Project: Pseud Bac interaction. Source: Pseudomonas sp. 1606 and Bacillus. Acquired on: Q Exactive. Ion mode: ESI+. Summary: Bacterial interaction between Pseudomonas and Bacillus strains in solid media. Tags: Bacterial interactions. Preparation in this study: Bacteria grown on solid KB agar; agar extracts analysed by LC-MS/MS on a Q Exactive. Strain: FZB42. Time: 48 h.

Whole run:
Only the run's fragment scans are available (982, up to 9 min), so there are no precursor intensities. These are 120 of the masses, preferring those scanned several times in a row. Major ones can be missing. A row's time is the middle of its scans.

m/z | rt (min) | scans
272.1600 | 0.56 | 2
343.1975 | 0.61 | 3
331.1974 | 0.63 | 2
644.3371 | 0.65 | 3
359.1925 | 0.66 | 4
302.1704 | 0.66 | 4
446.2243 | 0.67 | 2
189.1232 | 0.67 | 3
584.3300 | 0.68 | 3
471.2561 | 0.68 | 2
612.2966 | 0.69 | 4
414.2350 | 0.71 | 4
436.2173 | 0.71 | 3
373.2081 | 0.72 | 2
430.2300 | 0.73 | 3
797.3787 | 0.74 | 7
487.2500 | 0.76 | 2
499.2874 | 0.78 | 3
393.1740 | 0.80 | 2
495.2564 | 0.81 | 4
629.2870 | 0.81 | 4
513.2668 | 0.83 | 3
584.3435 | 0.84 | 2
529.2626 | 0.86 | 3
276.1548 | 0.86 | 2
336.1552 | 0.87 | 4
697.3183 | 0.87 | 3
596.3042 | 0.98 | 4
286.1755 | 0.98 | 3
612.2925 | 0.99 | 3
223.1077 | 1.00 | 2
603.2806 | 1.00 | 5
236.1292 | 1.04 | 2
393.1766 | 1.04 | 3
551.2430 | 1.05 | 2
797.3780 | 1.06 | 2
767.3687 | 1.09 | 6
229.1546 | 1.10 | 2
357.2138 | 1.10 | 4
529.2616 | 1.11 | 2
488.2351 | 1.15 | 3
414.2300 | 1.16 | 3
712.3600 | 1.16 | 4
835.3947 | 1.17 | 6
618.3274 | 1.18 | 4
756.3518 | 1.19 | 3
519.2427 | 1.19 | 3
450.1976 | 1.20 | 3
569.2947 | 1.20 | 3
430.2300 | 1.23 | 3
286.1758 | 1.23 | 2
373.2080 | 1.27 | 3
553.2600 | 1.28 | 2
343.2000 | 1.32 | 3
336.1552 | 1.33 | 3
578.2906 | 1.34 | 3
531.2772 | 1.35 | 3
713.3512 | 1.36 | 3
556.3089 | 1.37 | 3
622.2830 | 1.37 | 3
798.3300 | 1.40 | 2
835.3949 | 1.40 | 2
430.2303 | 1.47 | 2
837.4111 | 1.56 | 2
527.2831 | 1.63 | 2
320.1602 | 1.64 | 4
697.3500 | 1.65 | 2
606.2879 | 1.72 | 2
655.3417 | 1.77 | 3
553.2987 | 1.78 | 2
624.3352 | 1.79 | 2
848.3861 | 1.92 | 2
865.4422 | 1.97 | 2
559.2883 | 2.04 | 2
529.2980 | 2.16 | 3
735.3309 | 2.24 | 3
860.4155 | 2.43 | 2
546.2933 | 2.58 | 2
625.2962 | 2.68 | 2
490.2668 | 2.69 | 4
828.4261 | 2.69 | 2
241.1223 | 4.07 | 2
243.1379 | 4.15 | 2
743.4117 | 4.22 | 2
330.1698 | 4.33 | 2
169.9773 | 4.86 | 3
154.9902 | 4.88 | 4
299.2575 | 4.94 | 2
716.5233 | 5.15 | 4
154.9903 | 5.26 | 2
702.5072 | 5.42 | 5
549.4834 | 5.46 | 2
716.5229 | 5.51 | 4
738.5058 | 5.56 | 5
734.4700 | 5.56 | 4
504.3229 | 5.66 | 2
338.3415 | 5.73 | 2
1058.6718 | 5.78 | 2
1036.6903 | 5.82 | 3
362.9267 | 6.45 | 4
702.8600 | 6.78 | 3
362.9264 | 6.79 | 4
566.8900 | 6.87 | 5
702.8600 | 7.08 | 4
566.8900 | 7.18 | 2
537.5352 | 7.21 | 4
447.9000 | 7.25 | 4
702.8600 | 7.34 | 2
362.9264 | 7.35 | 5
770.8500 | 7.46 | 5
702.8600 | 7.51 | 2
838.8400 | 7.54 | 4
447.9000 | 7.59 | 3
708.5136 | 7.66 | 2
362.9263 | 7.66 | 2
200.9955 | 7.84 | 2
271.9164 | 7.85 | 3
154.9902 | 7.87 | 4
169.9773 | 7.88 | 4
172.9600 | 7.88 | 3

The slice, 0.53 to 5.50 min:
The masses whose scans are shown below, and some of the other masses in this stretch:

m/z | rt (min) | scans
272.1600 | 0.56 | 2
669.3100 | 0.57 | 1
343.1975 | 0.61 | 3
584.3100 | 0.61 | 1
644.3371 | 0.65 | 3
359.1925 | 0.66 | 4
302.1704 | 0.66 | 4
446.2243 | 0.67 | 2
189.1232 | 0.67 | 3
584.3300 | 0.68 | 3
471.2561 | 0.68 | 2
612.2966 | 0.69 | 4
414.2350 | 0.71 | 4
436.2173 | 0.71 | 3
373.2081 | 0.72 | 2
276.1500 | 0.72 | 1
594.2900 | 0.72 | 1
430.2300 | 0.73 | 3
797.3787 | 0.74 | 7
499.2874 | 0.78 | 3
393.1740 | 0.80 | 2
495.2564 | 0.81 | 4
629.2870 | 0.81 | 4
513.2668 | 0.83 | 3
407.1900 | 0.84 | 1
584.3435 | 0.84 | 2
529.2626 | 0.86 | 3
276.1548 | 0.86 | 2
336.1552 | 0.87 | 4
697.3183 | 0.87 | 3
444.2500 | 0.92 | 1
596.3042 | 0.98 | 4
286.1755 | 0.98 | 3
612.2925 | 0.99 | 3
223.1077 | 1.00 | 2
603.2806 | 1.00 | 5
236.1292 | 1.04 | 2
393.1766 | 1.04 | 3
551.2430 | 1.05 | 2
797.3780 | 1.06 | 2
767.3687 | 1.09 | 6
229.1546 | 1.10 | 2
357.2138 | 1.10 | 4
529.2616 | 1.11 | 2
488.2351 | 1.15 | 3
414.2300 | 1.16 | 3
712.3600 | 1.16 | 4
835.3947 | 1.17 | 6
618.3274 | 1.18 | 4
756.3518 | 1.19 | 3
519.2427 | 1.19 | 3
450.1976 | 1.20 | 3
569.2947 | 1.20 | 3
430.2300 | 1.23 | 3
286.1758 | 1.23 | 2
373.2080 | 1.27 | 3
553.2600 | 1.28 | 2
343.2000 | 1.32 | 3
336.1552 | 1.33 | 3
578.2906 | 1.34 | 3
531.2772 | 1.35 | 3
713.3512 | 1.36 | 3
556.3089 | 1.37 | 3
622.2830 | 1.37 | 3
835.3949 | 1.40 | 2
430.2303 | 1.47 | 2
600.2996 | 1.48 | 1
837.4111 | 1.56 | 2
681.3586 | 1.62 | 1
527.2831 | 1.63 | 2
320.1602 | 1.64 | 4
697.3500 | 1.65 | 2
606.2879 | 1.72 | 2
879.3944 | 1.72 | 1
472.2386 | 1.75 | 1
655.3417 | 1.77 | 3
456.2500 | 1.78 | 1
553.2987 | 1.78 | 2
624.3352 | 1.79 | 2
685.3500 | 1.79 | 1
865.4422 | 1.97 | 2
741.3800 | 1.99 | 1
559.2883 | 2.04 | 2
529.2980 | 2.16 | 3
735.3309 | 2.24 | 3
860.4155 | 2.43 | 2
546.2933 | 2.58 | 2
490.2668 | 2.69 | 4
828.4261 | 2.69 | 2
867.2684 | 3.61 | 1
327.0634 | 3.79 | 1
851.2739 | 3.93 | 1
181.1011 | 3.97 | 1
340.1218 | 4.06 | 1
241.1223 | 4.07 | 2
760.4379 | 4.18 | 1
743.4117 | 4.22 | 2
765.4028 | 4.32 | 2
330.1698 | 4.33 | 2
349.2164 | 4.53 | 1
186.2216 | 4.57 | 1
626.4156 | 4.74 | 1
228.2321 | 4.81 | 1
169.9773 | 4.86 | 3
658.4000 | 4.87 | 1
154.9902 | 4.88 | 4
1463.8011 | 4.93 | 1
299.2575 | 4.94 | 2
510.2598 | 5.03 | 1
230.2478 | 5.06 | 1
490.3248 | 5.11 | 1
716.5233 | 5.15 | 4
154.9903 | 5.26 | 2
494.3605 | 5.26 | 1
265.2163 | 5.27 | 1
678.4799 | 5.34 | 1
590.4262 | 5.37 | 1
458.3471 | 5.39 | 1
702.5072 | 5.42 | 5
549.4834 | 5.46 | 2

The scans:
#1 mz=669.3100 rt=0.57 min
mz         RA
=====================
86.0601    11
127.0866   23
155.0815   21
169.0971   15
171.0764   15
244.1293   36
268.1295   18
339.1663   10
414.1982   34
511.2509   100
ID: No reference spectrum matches. Formula: undetermined. Low-mass fragments fit 171.0764 C7H11N2O3+, 169.0971 C8H13N2O2+, 155.0815 C7H11N2O2+, 127.0866 C6H11N2O+, 86.0601 C4H8NO+.

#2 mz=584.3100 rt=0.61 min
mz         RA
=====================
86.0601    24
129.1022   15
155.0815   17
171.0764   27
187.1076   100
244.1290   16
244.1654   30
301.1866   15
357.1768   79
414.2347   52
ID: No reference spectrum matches. Formula: undetermined. Low-mass fragments fit 171.0764 C7H11N2O3+, 155.0815 C7H11N2O2+, 129.1022 C6H13N2O+, 86.0601 C4H8NO+.

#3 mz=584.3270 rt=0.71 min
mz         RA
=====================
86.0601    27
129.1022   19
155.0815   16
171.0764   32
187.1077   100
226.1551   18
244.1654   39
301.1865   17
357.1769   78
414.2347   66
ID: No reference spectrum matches. Formula: undetermined. Low-mass fragments fit 171.0764 C7H11N2O3+, 155.0815 C7H11N2O2+, 129.1022 C6H13N2O+, 86.0601 C4H8NO+.

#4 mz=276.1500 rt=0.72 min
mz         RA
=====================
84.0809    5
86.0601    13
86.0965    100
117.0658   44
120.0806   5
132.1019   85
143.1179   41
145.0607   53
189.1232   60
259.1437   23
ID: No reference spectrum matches. Formula: undetermined. Low-mass fragments fit 143.1179 C7H15N2O+, 117.0658 C4H9N2O2+, 86.0965 C5H12N+. Possible markers: 86.0965 (leucine or isoleucine immonium).

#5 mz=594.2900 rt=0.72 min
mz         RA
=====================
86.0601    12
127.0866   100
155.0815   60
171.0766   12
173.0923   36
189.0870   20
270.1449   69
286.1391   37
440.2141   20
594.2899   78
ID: Tentatively NCC(=O)N1CCCC1C(=O)N1CC(O)CC1C(=O)NCC(=O)N1CCCC1C(=O)N1CC(O)CC1C(=O)NCC=O or a related isomer (C26H39N7O9, [M+H]+). Estimated probability 0.51.
Peak assignments:
86.0601 C4H8NO+
127.0866 C6H11N2O+
155.0815 C7H11N2O2+
171.0766 C7H11N2O3+
173.0923 C7H13N2O3+
189.0870 C7H13N2O4+
270.1449 C12H20N3O4+
286.1391 C12H20N3O5+
440.2141 C19H30N5O7+
594.2899 C26H40N7O9+ (precursor)

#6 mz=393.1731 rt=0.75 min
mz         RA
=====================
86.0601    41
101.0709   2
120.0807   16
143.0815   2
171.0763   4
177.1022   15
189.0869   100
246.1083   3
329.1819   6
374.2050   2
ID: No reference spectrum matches. Formula: undetermined. Low-mass fragments fit 120.0807 C8H10N+, 86.0601 C4H8NO+. Possible markers: 120.0807 (phenylalanine immonium).

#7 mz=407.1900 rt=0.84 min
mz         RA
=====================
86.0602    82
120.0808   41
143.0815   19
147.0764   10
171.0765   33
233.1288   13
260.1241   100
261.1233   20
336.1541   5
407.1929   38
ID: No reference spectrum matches. Formula: undetermined. Low-mass fragments fit 171.0765 C7H11N2O3+, 147.0764 C5H11N2O3+, 143.0815 C6H11N2O2+, 120.0808 C8H10N+, 86.0602 C4H8NO+. Possible markers: 120.0808 (phenylalanine immonium).

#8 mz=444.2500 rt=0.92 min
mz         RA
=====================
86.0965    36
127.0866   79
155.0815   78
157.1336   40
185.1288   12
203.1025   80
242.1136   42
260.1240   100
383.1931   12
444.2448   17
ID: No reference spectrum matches. Candidate ion formulas, none certain: C24H34N3O5+ 0.57. Top candidate: [M+H]+ of C24H33N3O5. If C24H34N3O5+: assigned ions: 260.1240 C10H18N3O5+, 242.1136 C10H16N3O4+, 203.1025 C8H15N2O4+, 185.1288 C9H17N2O2+, 157.1336 C8H17N2O+, 155.0815 C7H11N2O2+, 127.0866 C6H11N2O+, 86.0965 C5H12N+.

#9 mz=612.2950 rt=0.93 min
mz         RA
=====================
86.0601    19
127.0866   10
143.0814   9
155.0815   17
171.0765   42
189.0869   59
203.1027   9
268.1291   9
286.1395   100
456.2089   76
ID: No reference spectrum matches. Formula: undetermined. Low-mass fragments fit 171.0765 C7H11N2O3+, 155.0815 C7H11N2O2+, 143.0814 C6H11N2O2+, 127.0866 C6H11N2O+, 86.0601 C4H8NO+.

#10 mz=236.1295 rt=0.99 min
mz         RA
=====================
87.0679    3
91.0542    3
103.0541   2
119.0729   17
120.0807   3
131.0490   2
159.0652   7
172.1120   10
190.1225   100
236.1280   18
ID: C13H18NO3+; most likely C13H17NO3 as [M+H]+. No structure assigned. Estimated probability 0.90.
Peak assignments:
119.0729 C8H9N+•
172.1120 C12H14N+ loss of CH2O2 + H2O
190.1225 C12H16NO+ loss of CH2O2
236.1280 C13H18NO3+ (precursor)
Possible structures for C13H17NO3 [M+H]+ (probability):
CCc1ccccc1OC(=O)C1CC(O)CN1: 0.11
not listed: 0.89

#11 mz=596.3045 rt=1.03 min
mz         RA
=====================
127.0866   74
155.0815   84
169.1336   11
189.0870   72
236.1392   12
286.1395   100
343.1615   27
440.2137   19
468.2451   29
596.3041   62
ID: C26H42N7O9+; most likely C26H41N7O9 as [M+H]+. No structure assigned. Estimated probability 0.85. Likely class: Polypeptides.
Peak assignments:
127.0866 C6H11N2O+
155.0815 C7H11N2O2+
169.1336 C9H17N2O+
189.0870 C7H13N2O4+
236.1392 C12H18N3O2+
286.1395 C12H20N3O5+
343.1615 C14H23N4O6+
440.2137 C19H30N5O7+
468.2451 C21H34N5O7+
596.3041 C26H42N7O9+ (precursor)
Possible structures for C26H41N7O9 [M+H]+ (probability):
CC(C)C(NC(=O)C1CCCN1C(=O)CN)C(=O)NCC(=O)N1CCCC1C(=O)N1CC(O)CC1C(=O)NCC(=O)O (in silico): 0.13
not listed: 0.87

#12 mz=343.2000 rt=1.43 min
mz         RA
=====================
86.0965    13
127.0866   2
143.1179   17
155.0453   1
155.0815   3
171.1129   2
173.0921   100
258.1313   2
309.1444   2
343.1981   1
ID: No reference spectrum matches. Formula: undetermined. Low-mass fragments fit 173.0921 C7H13N2O3+, 143.1179 C7H15N2O+, 86.0965 C5H12N+.

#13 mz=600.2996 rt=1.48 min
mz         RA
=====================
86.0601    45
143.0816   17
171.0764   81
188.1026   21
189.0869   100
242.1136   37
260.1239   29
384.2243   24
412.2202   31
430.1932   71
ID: C25H42N7O10+; most likely C25H41N7O10 as [M+H]+. No structure assigned. Estimated probability 0.81.
Peak assignments:
86.0601 C4H8NO+
143.0816 C6H11N2O2+
171.0764 C7H11N2O3+
188.1026 C7H14N3O3+
189.0869 C7H13N2O4+
242.1136 C10H16N3O4+
260.1239 C10H18N3O5+
412.2202 C18H30N5O6+
430.1932 C17H28N5O8+

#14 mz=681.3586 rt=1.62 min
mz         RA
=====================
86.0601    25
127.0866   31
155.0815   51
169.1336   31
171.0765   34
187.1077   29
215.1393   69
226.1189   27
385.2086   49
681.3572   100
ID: Tentative composition C30H49N8O10+. Estimated probability 0.54.
Peak assignments:
86.0601 C4H8NO+
127.0866 C6H11N2O+
155.0815 C7H11N2O2+
169.1336 C9H17N2O+
171.0765 C7H11N2O3+
187.1077 C8H15N2O3+
215.1393 C10H19N2O3+
226.1189 C10H16N3O3+
681.3572 C30H49N8O10+ (precursor)

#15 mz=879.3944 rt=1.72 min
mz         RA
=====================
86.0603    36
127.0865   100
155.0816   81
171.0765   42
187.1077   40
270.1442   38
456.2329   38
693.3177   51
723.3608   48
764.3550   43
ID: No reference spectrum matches. Formula: undetermined. Low-mass fragments fit 171.0765 C7H11N2O3+, 155.0816 C7H11N2O2+, 127.0865 C6H11N2O+, 86.0603 C4H8NO+.

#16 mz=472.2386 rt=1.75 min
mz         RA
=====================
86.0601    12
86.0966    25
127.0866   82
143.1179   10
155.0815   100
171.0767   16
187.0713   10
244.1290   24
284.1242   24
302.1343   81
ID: C20H34N5O8+; most likely C20H33N5O8 as [M+H]+. No structure assigned. A better scan would help confirm this. Estimated probability 0.89.
Peak assignments:
86.0601 C4H8NO+
86.0966 C5H12N+
127.0866 C6H11N2O+
143.1179 C7H15N2O+
155.0815 C7H11N2O2+
171.0767 C7H11N2O3+
187.0713 C7H11N2O4+
244.1290 C10H18N3O4+
284.1242 C12H18N3O5+
302.1343 C12H20N3O6+

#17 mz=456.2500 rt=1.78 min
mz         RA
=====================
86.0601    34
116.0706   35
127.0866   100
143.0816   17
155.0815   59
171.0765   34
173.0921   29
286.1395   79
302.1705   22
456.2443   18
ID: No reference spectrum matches. Candidate ion formulas, none certain: C25H34N3O5+ 0.21. Low-mass fragments fit 173.0921 C7H13N2O3+, 171.0765 C7H11N2O3+, 155.0815 C7H11N2O2+, 143.0816 C6H11N2O2+, 127.0866 C6H11N2O+, 116.0706 C5H10NO2+, 86.0601 C4H8NO+.

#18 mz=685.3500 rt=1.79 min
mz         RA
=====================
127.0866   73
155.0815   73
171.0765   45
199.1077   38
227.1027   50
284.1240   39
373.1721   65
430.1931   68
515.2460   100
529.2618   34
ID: Tentative composition C29H49N8O11+. Estimated probability 0.67.
Peak assignments:
127.0866 C6H11N2O+
155.0815 C7H11N2O2+
171.0765 C7H11N2O3+
199.1077 C9H15N2O3+
227.1027 C10H15N2O4+
284.1240 C12H18N3O5+
430.1931 C17H28N5O8+
515.2460 C21H35N6O9+
529.2618 C22H37N6O9+

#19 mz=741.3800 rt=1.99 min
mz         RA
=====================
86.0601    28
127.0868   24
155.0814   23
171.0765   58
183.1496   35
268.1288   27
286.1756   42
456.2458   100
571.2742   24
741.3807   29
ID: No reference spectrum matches. Formula: undetermined. Low-mass fragments fit 171.0765 C7H11N2O3+, 155.0814 C7H11N2O2+, 127.0868 C6H11N2O+, 86.0601 C4H8NO+.

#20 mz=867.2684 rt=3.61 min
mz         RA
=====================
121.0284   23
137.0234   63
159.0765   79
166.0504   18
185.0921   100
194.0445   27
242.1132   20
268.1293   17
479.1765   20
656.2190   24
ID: Tentative composition C39H43N6O17+. Estimated probability 0.60.
Peak assignments:
121.0284 C7H5O2+
137.0234 C7H5O3+
159.0765 C6H11N2O3+
166.0504 C8H8NO3+
185.0921 C8H13N2O3+
194.0445 C9H8NO4+
242.1132 C10H16N3O4+
268.1293 C12H18N3O4+
Possible structures for C39H42N6O17 [M+H]+ (probability):
CC1OC(=O)C(NC(=O)CNC(=O)c2cccc(O)c2O)C(C)OC(=O)C(NC(=O)CNC(=O)c2cccc(O)c2O)C(C)OC(=O)C1NC(=O)CNC(=O)c1ccccc1O (in silico): 0.06
CC=C(NC(=O)CNC(=O)c1cccc(O)c1O)C(=O)OC(C)C(NC(=O)CNC(=O)c1cccc(O)c1O)C(=O)OC(C)C(NC(=O)CNC(=O)c1ccccc1O)C(=O)O (in silico): 0.06
not listed: 0.88

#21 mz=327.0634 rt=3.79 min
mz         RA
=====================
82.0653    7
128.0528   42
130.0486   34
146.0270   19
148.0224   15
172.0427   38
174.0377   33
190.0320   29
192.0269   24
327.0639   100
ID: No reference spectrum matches. Formula: undetermined. Low-mass fragments fit 82.0653 C5H8N+.

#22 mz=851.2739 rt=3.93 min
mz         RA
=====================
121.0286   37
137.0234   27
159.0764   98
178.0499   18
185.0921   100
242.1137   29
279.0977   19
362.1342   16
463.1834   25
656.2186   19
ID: C39H43N6O16+; most likely C39H42N6O16 as [M+H]+. No structure assigned. Estimated probability 0.79.
Peak assignments:
121.0286 C7H5O2+
137.0234 C7H5O3+
159.0764 C6H11N2O3+
178.0499 C9H8NO3+
185.0921 C8H13N2O3+
242.1137 C10H16N3O4+
279.0977 C13H15N2O5+
362.1342 C17H20N3O6+
463.1834 C21H27N4O8+
Possible structures for C39H42N6O16 [M+H]+ (probability):
CC1OC(=O)C(NC(=O)CNC(=O)c2cccc(O)c2O)C(C)OC(=O)C(NC(=O)CNC(=O)c2ccccc2O)C(C)OC(=O)C1NC(=O)CNC(=O)c1ccccc1O (in silico): 0.11
Bacillibactin F, CC1OC(=O)C(NC(=O)CNC(=O)c2cccc(O)c2O)C(C)OC(=O)C(NC(=O)CNC(=O)c2cccc(O)c2O)C(C)OC(=O)C1NC(=O)CNC(=O)c1ccccc1: 0.08
not listed: 0.81

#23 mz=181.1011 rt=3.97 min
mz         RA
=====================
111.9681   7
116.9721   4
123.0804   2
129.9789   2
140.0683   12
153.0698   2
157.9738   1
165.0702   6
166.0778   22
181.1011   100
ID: Tentative composition C14H13+. Estimated probability 0.63.
Peak assignments:
153.0698 C12H9+ loss of C2H4
165.0702 C13H9+ loss of CH4
166.0778 C13H10+•
181.1011 C14H13+ (precursor)

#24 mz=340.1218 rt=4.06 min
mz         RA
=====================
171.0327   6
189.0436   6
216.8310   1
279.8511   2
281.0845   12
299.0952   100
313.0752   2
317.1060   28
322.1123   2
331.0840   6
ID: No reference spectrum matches. Candidate ion formulas, none certain: C16H22NO5S+ 0.17.

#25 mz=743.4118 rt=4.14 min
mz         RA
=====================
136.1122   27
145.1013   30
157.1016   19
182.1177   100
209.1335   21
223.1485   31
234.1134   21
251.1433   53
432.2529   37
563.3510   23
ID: Tentatively CC(C=CC=CC=CCNC(=O)C(CC(C)C)OC1OC(CO)C(O)C(O)C1O)=CC=CC=C(C)C(O)CC(=O)NC(C)=CC=CC=CC(C)C(=O)O or a related isomer (C40H58N2O11, [M+H]+). Estimated probability 0.52.
Peak assignments:
136.1122 C9H14N+
145.1013 C11H13+
157.1016 C12H13+
182.1177 C10H16NO2+
209.1335 C16H17+
223.1485 C17H19+
234.1134 C13H16NO3+
251.1433 C18H19O+
432.2529 C28H34NO3+
563.3510 C39H47O3+
Possible structures for C40H58N2O11 [M+H]+ (probability):
CC(C=CC=CC=CCNC(=O)C(CC(C)C)OC1OC(CO)C(O)C(O)C1O)=CC=CC=C(C)C(O)CC(=O)NC(C)=CC=CC=CC(C)C(=O)O: 0.35
CC(C=CC=CC=CCNC(=O)C(O)CC(C)C)=CC=CC=C(C)C(O)CC(=O)NC(C)=CC=CC=CC(C)C(=O)OC1OC(CO)C(O)C(O)C1O: 0.08
not listed: 0.57

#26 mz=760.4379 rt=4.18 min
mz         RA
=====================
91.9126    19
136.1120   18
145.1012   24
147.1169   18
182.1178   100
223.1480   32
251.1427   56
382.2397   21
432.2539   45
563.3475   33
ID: Appears at about the same time as scan 25, and together they fit one molecule, C40H58N2O11, as [M+H]+ there and [M+NH4]+ here. Tentatively CC(C=CC=CC=CCNC(=O)C(CC(C)C)OC1OC(CO)C(O)C(O)C1O)=CC=CC=C(C)C(O)CC(=O)NC(C)=CC=CC=CC(C)C(=O)O or a related isomer (C40H58N2O11, [M+NH4]+). Estimated probability 0.50.
Peak assignments:
136.1120 C9H14N+
145.1012 C11H13+
147.1169 C11H15+
182.1178 C10H16NO2+
223.1480 C17H19+
251.1427 C18H19O+
382.2397 C27H30N2+•
563.3475 C34H47N2O5+
Possible structures for C40H58N2O11 [M+NH4]+ (probability):
CC(C=CC=CC=CCNC(=O)C(CC(C)C)OC1OC(CO)C(O)C(O)C1O)=CC=CC=C(C)C(O)CC(=O)NC(C)=CC=CC=CC(C)C(=O)O: 0.10
not listed: 0.90

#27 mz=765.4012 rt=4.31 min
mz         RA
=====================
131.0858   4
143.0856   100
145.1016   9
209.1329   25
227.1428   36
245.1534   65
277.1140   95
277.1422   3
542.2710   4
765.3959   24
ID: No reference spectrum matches. Formula: undetermined. Low-mass fragments fit 145.1016 C11H13+, 143.0856 C11H11+.

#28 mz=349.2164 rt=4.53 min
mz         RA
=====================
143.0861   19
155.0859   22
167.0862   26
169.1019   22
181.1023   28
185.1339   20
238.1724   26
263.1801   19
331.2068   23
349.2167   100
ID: The ion is C24H29O2+. Estimated probability 0.99.
Peak assignments:
143.0861 C11H11+
155.0859 C12H11+
167.0862 C13H11+
169.1019 C13H13+
238.1724 C18H22+•
263.1801 C20H23+ loss of C4H6O2
331.2068 C24H27O+ loss of H2O
349.2167 C24H29O2+ (precursor)

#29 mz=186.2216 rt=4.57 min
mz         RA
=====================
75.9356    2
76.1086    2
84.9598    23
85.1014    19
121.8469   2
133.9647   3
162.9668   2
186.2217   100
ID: The ion is C12H28N+.

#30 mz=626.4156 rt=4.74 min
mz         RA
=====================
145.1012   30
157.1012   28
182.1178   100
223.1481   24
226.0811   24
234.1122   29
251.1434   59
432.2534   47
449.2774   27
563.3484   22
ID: Tentative composition C36H56N3O6+. Estimated probability 0.81.
Peak assignments:
145.1012 C11H13+
157.1012 C12H13+
182.1178 C10H16NO2+
223.1481 C17H19+
234.1122 C13H16NO3+
251.1434 C18H19O+
449.2774 C25H39NO6+•
563.3484 C34H47N2O5+

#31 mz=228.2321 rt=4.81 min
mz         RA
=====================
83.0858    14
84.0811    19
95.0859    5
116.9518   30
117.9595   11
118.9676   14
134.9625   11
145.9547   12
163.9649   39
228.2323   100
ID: Reads as inorganic or metal-containing ion. Estimated probability 0.80.

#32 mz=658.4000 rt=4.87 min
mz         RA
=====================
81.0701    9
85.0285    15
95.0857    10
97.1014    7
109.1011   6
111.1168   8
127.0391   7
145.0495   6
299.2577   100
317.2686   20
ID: Tentative composition C30H60NO14+.
Peak assignments:
81.0701 C6H9+
85.0285 C4H5O2+
95.0857 C7H11+
97.1014 C7H13+
109.1011 C8H13+
111.1168 C8H15+
127.0391 C6H7O3+
145.0495 C6H9O4+
299.2577 C18H35O3+
317.2686 C18H37O4+

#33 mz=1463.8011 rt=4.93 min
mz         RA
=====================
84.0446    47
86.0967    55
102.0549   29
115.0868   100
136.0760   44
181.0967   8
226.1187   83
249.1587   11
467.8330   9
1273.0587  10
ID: Tentatively CCCCCCCCCCCC(C)CC(O)C(=O)NC(CCC(=O)O)C(=O)NC(CCCN)C(=O)NC1Cc2ccc(cc2)OC(=O)C(C(C)CC)NC(=O)C(Cc2ccc(O)cc2)NC(=O)C(CCC(N)=O)NC(=O)C2CCCN2C(=O)C(C)NC(=O)C(CCC(=O)O)NC(=O)C(C(C)O)NC1=O or a related isomer (C72H110N12O20, [M+H]+). Estimated probability 0.51.
Peak assignments:
84.0446 C4H6NO+
86.0967 C5H12N+
102.0549 C4H8NO2+
115.0868 C5H11N2O+
136.0760 C8H10NO+
181.0967 C9H13N2O2+
226.1187 C10H16N3O3+
249.1587 C12H19N5O+•

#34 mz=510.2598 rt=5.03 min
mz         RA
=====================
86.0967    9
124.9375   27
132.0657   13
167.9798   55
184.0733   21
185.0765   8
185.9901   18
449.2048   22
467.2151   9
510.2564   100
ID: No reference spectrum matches. Formula: undetermined. Low-mass fragments fit 132.0657 C5H10NO3+, 86.0967 C5H12N+.

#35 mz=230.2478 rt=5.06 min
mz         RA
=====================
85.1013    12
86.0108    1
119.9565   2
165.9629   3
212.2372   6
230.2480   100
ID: C14H32NO+; most likely C14H31NO as [M+H]+. No structure assigned. Estimated probability 0.81.
Peak assignments:
85.1013 C6H13+
212.2372 C14H30N+ loss of H2O
230.2480 C14H32NO+ (precursor)

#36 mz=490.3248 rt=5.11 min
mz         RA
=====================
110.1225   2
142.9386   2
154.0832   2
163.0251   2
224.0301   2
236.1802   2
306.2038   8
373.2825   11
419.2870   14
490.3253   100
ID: C25H45N3NaO5+; most likely C25H45N3O5 as [M+Na]+. No structure assigned. Estimated probability 0.76.
Peak assignments:
306.2038 C16H29NNaO3+
373.2825 C21H38N2NaO2+
419.2870 C22H40N2NaO4+ loss of C3H5NO
490.3253 C25H45N3NaO5+ (precursor)

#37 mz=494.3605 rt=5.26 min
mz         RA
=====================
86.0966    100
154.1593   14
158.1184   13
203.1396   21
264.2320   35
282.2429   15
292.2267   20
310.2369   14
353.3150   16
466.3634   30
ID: C27H48N3O5+; most likely C27H47N3O5 as [M+H]+. No structure assigned. Estimated probability 0.81.
Peak assignments:
86.0966 C5H12N+
154.1593 C10H20N+
158.1184 C8H16NO2+
203.1396 C9H19N2O3+
264.2320 C17H30NO+
282.2429 C17H32NO2+
292.2267 C18H30NO2+
310.2369 C18H32NO3+
466.3634 C26H48N3O4+ loss of CO

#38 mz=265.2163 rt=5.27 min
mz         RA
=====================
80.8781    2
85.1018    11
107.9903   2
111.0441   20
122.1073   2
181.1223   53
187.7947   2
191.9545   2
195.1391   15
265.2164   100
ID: Tentatively Resorstatin, CCCCCCc1c(O)cc(CCCCC)cc1O (C17H28O2, [M+H]+). Estimated probability 0.59.
Peak assignments:
85.1018 C6H13+
111.0441 C6H7O2+
181.1223 C11H17O2+ loss of C6H12
265.2164 C17H29O2+ (precursor)
Possible structures for C17H28O2 [M+H]+ (probability):
Resorstatin, CCCCCCc1c(O)cc(CCCCC)cc1O: 0.59
4-hexyl-5-pentylbenzene-1,2-diol, CCCCCCc1cc(O)c(O)cc1CCCCC: 0.03
not listed: 0.38

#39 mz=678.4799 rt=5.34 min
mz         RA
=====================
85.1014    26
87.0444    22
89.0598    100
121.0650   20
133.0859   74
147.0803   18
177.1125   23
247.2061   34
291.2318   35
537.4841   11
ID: Tentatively CCCCCCCCCc1ccc(OCCOCCOCCOCCOCCOCCOCCOCCOCCOCCO)cc1 or a related isomer (C35H64O11, [M+NH4]+). Estimated probability 0.52.
Peak assignments:
85.1014 C6H13+
87.0444 C4H7O2+
89.0598 C4H9O2+
121.0650 C8H9O+
133.0859 C6H13O3+
147.0803 C10H11O+
177.1125 C8H17O4+
247.2061 C17H27O+
291.2318 C19H31O2+
Possible structures for C35H64O11 [M+NH4]+ (probability):
CCCCCCCCCc1ccc(OCCOCCOCCOCCOCCOCCOCCOCCOCCOCCO)cc1: 0.17
CCCCCCC(C)(C)c1ccc(OCCOCCOCCOCCOCCOCCOCCOCCOCCOCCO)cc1: 0.14
CC(C)CC(C)CC(C)c1ccc(OCCOCCOCCOCCOCCOCCOCCOCCOCCOCCO)cc1: 0.06
not listed: 0.63

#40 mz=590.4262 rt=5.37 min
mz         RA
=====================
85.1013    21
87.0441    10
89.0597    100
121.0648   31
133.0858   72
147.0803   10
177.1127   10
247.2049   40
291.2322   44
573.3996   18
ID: Tentatively CCCCCCCCCc1ccc(OCCOCCOCCOCCOCCOCCOCCOCCO)cc1 or a related isomer (C31H56O9, [M+NH4]+). Estimated probability 0.52.
Peak assignments:
85.1013 C6H13+
87.0441 C4H7O2+
121.0648 C8H9O+
147.0803 C10H11O+
247.2049 C17H27O+
291.2322 C19H31O2+
573.3996 C31H57O9+ loss of NH3
Possible structures for C31H56O9 [M+NH4]+ (probability):
CCCCCCCCCc1ccc(OCCOCCOCCOCCOCCOCCOCCOCCO)cc1: 0.30
CCCCCCC(C)(C)c1ccc(OCCOCCOCCOCCOCCOCCOCCOCCO)cc1: 0.20
not listed: 0.50

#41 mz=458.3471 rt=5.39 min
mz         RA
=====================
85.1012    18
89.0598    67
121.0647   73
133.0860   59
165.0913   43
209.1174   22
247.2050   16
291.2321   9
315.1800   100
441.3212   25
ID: C25H48NO6+; most likely C25H44O6 as [M+NH4]+. No structure assigned. Estimated probability 0.99. Likely class: Benzene and substituted derivatives.
Peak assignments:
85.1012 C6H13+
121.0647 C8H9O+
165.0913 C10H13O2+
209.1174 C12H17O3+
247.2050 C17H27O+
315.1800 C16H27O6+
441.3212 C25H45O6+ loss of NH3
Possible structures for C25H44O6 [M+NH4]+ (probability):
CCCCCCC(C)(C)c1ccc(OCCOCCOCCOCCOCCO)cc1: 0.28
CCCCCCCCCc1ccc(OCCOCCOCCOCCOCCO)cc1: 0.14
not listed: 0.58

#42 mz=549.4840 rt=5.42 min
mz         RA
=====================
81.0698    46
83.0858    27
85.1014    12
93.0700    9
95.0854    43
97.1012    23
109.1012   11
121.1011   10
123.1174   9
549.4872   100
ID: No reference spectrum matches. Candidate ion formulas, none certain: C30H65N2O6+ 0.31. Low-mass fragments fit 123.1174 C9H15+, 121.1011 C9H13+, 109.1012 C8H13+, 97.1012 C7H13+, 95.0854 C7H11+, 93.0700 C7H9+, 85.1014 C6H13+, 83.0858 C6H11+, 81.0698 C6H9+.

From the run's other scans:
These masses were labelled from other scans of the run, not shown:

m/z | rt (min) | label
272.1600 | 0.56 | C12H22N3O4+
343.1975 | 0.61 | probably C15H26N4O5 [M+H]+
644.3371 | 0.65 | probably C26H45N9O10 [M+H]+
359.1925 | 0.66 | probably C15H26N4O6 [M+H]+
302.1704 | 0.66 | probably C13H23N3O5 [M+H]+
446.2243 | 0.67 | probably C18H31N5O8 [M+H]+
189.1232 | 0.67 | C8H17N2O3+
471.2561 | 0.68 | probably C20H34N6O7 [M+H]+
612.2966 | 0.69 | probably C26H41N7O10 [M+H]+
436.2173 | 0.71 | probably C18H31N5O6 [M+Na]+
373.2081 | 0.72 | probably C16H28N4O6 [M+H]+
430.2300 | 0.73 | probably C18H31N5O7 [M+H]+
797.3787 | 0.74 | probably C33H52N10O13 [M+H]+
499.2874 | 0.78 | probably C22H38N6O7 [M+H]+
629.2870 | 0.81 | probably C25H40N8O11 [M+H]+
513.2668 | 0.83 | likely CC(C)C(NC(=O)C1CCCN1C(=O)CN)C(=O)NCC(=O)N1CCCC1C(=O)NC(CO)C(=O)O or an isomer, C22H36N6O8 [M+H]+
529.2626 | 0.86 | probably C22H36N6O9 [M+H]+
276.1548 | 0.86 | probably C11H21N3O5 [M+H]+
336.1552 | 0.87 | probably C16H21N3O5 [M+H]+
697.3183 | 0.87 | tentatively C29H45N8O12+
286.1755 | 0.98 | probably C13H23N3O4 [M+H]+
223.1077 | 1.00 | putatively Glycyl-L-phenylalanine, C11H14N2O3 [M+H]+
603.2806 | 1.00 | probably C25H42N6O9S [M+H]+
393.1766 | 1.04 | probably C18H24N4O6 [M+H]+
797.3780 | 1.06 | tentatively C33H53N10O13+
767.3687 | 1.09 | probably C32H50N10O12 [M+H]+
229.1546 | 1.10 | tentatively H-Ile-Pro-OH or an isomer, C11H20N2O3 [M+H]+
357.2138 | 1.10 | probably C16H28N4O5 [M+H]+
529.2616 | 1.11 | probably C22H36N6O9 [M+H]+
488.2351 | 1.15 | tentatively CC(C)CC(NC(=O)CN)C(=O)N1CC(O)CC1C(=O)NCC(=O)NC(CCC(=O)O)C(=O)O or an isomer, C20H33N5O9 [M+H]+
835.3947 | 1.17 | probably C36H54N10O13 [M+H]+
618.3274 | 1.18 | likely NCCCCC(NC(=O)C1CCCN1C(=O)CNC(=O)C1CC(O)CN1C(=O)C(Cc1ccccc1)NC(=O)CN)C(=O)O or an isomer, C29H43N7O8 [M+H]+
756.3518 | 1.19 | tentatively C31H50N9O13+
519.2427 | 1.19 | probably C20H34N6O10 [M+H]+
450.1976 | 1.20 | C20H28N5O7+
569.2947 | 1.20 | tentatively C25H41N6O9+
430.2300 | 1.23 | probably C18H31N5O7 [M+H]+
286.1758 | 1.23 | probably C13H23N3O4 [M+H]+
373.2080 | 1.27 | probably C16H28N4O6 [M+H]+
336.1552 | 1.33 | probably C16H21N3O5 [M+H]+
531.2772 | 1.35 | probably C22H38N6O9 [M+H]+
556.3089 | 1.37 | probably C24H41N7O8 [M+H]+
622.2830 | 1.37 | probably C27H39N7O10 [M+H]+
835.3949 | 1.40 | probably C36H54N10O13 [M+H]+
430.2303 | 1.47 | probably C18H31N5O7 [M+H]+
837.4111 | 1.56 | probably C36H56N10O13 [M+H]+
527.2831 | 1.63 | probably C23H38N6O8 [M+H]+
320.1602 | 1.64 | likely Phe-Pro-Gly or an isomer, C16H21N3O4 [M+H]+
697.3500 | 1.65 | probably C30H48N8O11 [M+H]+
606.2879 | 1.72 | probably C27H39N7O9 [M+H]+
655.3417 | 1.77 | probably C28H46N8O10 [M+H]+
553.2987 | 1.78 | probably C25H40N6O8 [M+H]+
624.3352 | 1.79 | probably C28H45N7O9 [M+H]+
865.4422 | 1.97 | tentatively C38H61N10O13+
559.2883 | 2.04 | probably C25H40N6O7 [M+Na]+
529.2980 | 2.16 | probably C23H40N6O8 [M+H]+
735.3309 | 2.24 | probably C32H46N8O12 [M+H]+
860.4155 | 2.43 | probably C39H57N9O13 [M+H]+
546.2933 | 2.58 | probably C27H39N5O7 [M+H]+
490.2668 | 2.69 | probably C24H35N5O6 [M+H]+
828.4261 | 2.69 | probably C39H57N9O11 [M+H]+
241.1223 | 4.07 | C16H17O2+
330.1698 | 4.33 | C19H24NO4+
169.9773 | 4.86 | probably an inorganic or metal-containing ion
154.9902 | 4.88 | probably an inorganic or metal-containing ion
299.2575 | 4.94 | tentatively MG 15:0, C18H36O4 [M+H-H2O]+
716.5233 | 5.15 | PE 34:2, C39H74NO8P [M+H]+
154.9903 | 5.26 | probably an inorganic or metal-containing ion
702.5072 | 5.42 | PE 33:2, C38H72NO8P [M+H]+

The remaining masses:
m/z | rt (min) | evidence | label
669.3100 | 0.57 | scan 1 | unknown
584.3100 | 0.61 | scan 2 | unknown
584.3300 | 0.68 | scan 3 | unknown
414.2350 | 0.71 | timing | probably [M+H]+ of the molecule that gives 436.2173 (C18H31N5O6)
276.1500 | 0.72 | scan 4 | unknown
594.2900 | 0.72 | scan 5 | tentatively NCC(=O)N1CCCC1C(=O)N1CC(O)CC1C(=O)NCC(=O)N1CCCC1C(=O)N1CC(O)CC1C(=O)NCC=O or an isomer, C26H39N7O9 [M+H]+
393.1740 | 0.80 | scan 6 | unknown
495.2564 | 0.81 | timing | probably [M+H-H2O]+ of the molecule that gives 513.2668 (C22H36N6O8)
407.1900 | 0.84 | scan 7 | unknown
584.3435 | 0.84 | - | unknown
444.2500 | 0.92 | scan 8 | unknown
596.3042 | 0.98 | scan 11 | probably C26H41N7O9 [M+H]+
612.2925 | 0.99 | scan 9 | unknown
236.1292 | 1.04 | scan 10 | probably C13H17NO3 [M+H]+
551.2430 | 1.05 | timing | probably [M+Na]+ of the molecule that gives 529.2616 (C22H36N6O9)
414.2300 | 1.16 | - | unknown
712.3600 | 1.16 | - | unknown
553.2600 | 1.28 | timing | probably [M+Na]+ of the molecule that gives 531.2772 (C22H38N6O9)
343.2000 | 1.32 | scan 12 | unknown
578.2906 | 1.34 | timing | probably [M+Na]+ of the molecule that gives 556.3089 (C24H41N7O8)
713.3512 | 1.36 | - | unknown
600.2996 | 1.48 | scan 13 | probably C25H41N7O10 [M+H]+
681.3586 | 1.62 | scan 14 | tentatively C30H49N8O10+
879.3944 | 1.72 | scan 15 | unknown
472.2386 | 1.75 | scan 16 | probably C20H33N5O8 [M+H]+
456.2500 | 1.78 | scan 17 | unknown
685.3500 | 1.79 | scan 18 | tentatively C29H49N8O11+
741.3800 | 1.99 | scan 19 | unknown
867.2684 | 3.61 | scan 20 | tentatively C39H43N6O17+
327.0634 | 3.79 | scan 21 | unknown
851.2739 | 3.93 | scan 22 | probably C39H42N6O16 [M+H]+
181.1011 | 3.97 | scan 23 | tentatively C14H13+
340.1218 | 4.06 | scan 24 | unknown
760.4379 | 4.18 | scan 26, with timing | probably [M+NH4]+ of the molecule that gives 743.4117 (C40H58N2O11)
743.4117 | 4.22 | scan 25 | tentatively CC(C=CC=CC=CCNC(=O)C(CC(C)C)OC1OC(CO)C(O)C(O)C1O)=CC=CC=C(C)C(O)CC(=O)NC(C)=CC=CC=CC(C)C(=O)O or an isomer, C40H58N2O11 [M+H]+
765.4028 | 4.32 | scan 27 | unknown
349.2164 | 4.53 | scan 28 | C24H29O2+
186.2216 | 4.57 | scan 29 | probably C12H28N+
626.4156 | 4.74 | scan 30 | tentatively C36H56N3O6+
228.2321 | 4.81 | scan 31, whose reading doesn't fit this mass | unknown
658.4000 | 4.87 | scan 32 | tentatively C30H60NO14+
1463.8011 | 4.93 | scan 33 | tentatively CCCCCCCCCCCC(C)CC(O)C(=O)NC(CCC(=O)O)C(=O)NC(CCCN)C(=O)NC1Cc2ccc(cc2)OC(=O)C(C(C)CC)NC(=O)C(Cc2ccc(O)cc2)NC(=O)C(CCC(N)=O)NC(=O)C2CCCN2C(=O)C(C)NC(=O)C(CCC(=O)O)NC(=O)C(C(C)O)NC1=O or an isomer, C72H110N12O20 [M+H]+
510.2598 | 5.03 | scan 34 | unknown
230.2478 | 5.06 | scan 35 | probably C14H31NO [M+H]+
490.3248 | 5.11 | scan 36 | probably C25H45N3O5 [M+Na]+
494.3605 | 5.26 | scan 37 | probably C27H47N3O5 [M+H]+
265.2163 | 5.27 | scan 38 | tentatively Resorstatin, C17H28O2 [M+H]+
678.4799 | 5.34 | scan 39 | tentatively CCCCCCCCCc1ccc(OCCOCCOCCOCCOCCOCCOCCOCCOCCOCCO)cc1 or an isomer, C35H64O11 [M+NH4]+, usually a lab contaminant
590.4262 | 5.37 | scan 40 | tentatively CCCCCCCCCc1ccc(OCCOCCOCCOCCOCCOCCOCCOCCO)cc1 or an isomer, C31H56O9 [M+NH4]+, usually a lab contaminant
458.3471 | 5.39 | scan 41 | probably C25H44O6 [M+NH4]+
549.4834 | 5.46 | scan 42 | unknown

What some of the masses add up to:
- At 0.71 min, 2 masses probably come from one molecule, C18H31N5O6: 436.2173 [M+Na]+ and 414.2350 [M+H]+.
- At 0.83 min, 2 masses probably come from one molecule, likely CC(C)C(NC(=O)C1CCCN1C(=O)CN)C(=O)NCC(=O)N1CCCC1C(=O)NC(CO)C(=O)O or an isomer (C22H36N6O8): 513.2668 [M+H]+ and 495.2564 [M+H-H2O]+.
- At 1.11 min, 2 masses probably come from one molecule, C22H36N6O9: 529.2616 [M+H]+ and 551.2430 [M+Na]+.
- At 1.35 min, 2 masses probably come from one molecule, C22H38N6O9: 531.2772 [M+H]+ and 553.2600 [M+Na]+.
- At 1.37 min, 2 masses probably come from one molecule, C24H41N7O8: 556.3089 [M+H]+ and 578.2906 [M+Na]+.
- At 4.22 min, 2 masses probably come from one molecule, tentatively CC(C=CC=CC=CCNC(=O)C(CC(C)C)OC1OC(CO)C(O)C(O)C1O)=CC=CC=C(C)C(O)CC(=O)NC(C)=CC=CC=CC(C)C(=O)O or an isomer (C40H58N2O11): 743.4117 [M+H]+ and 760.4379 [M+NH4]+.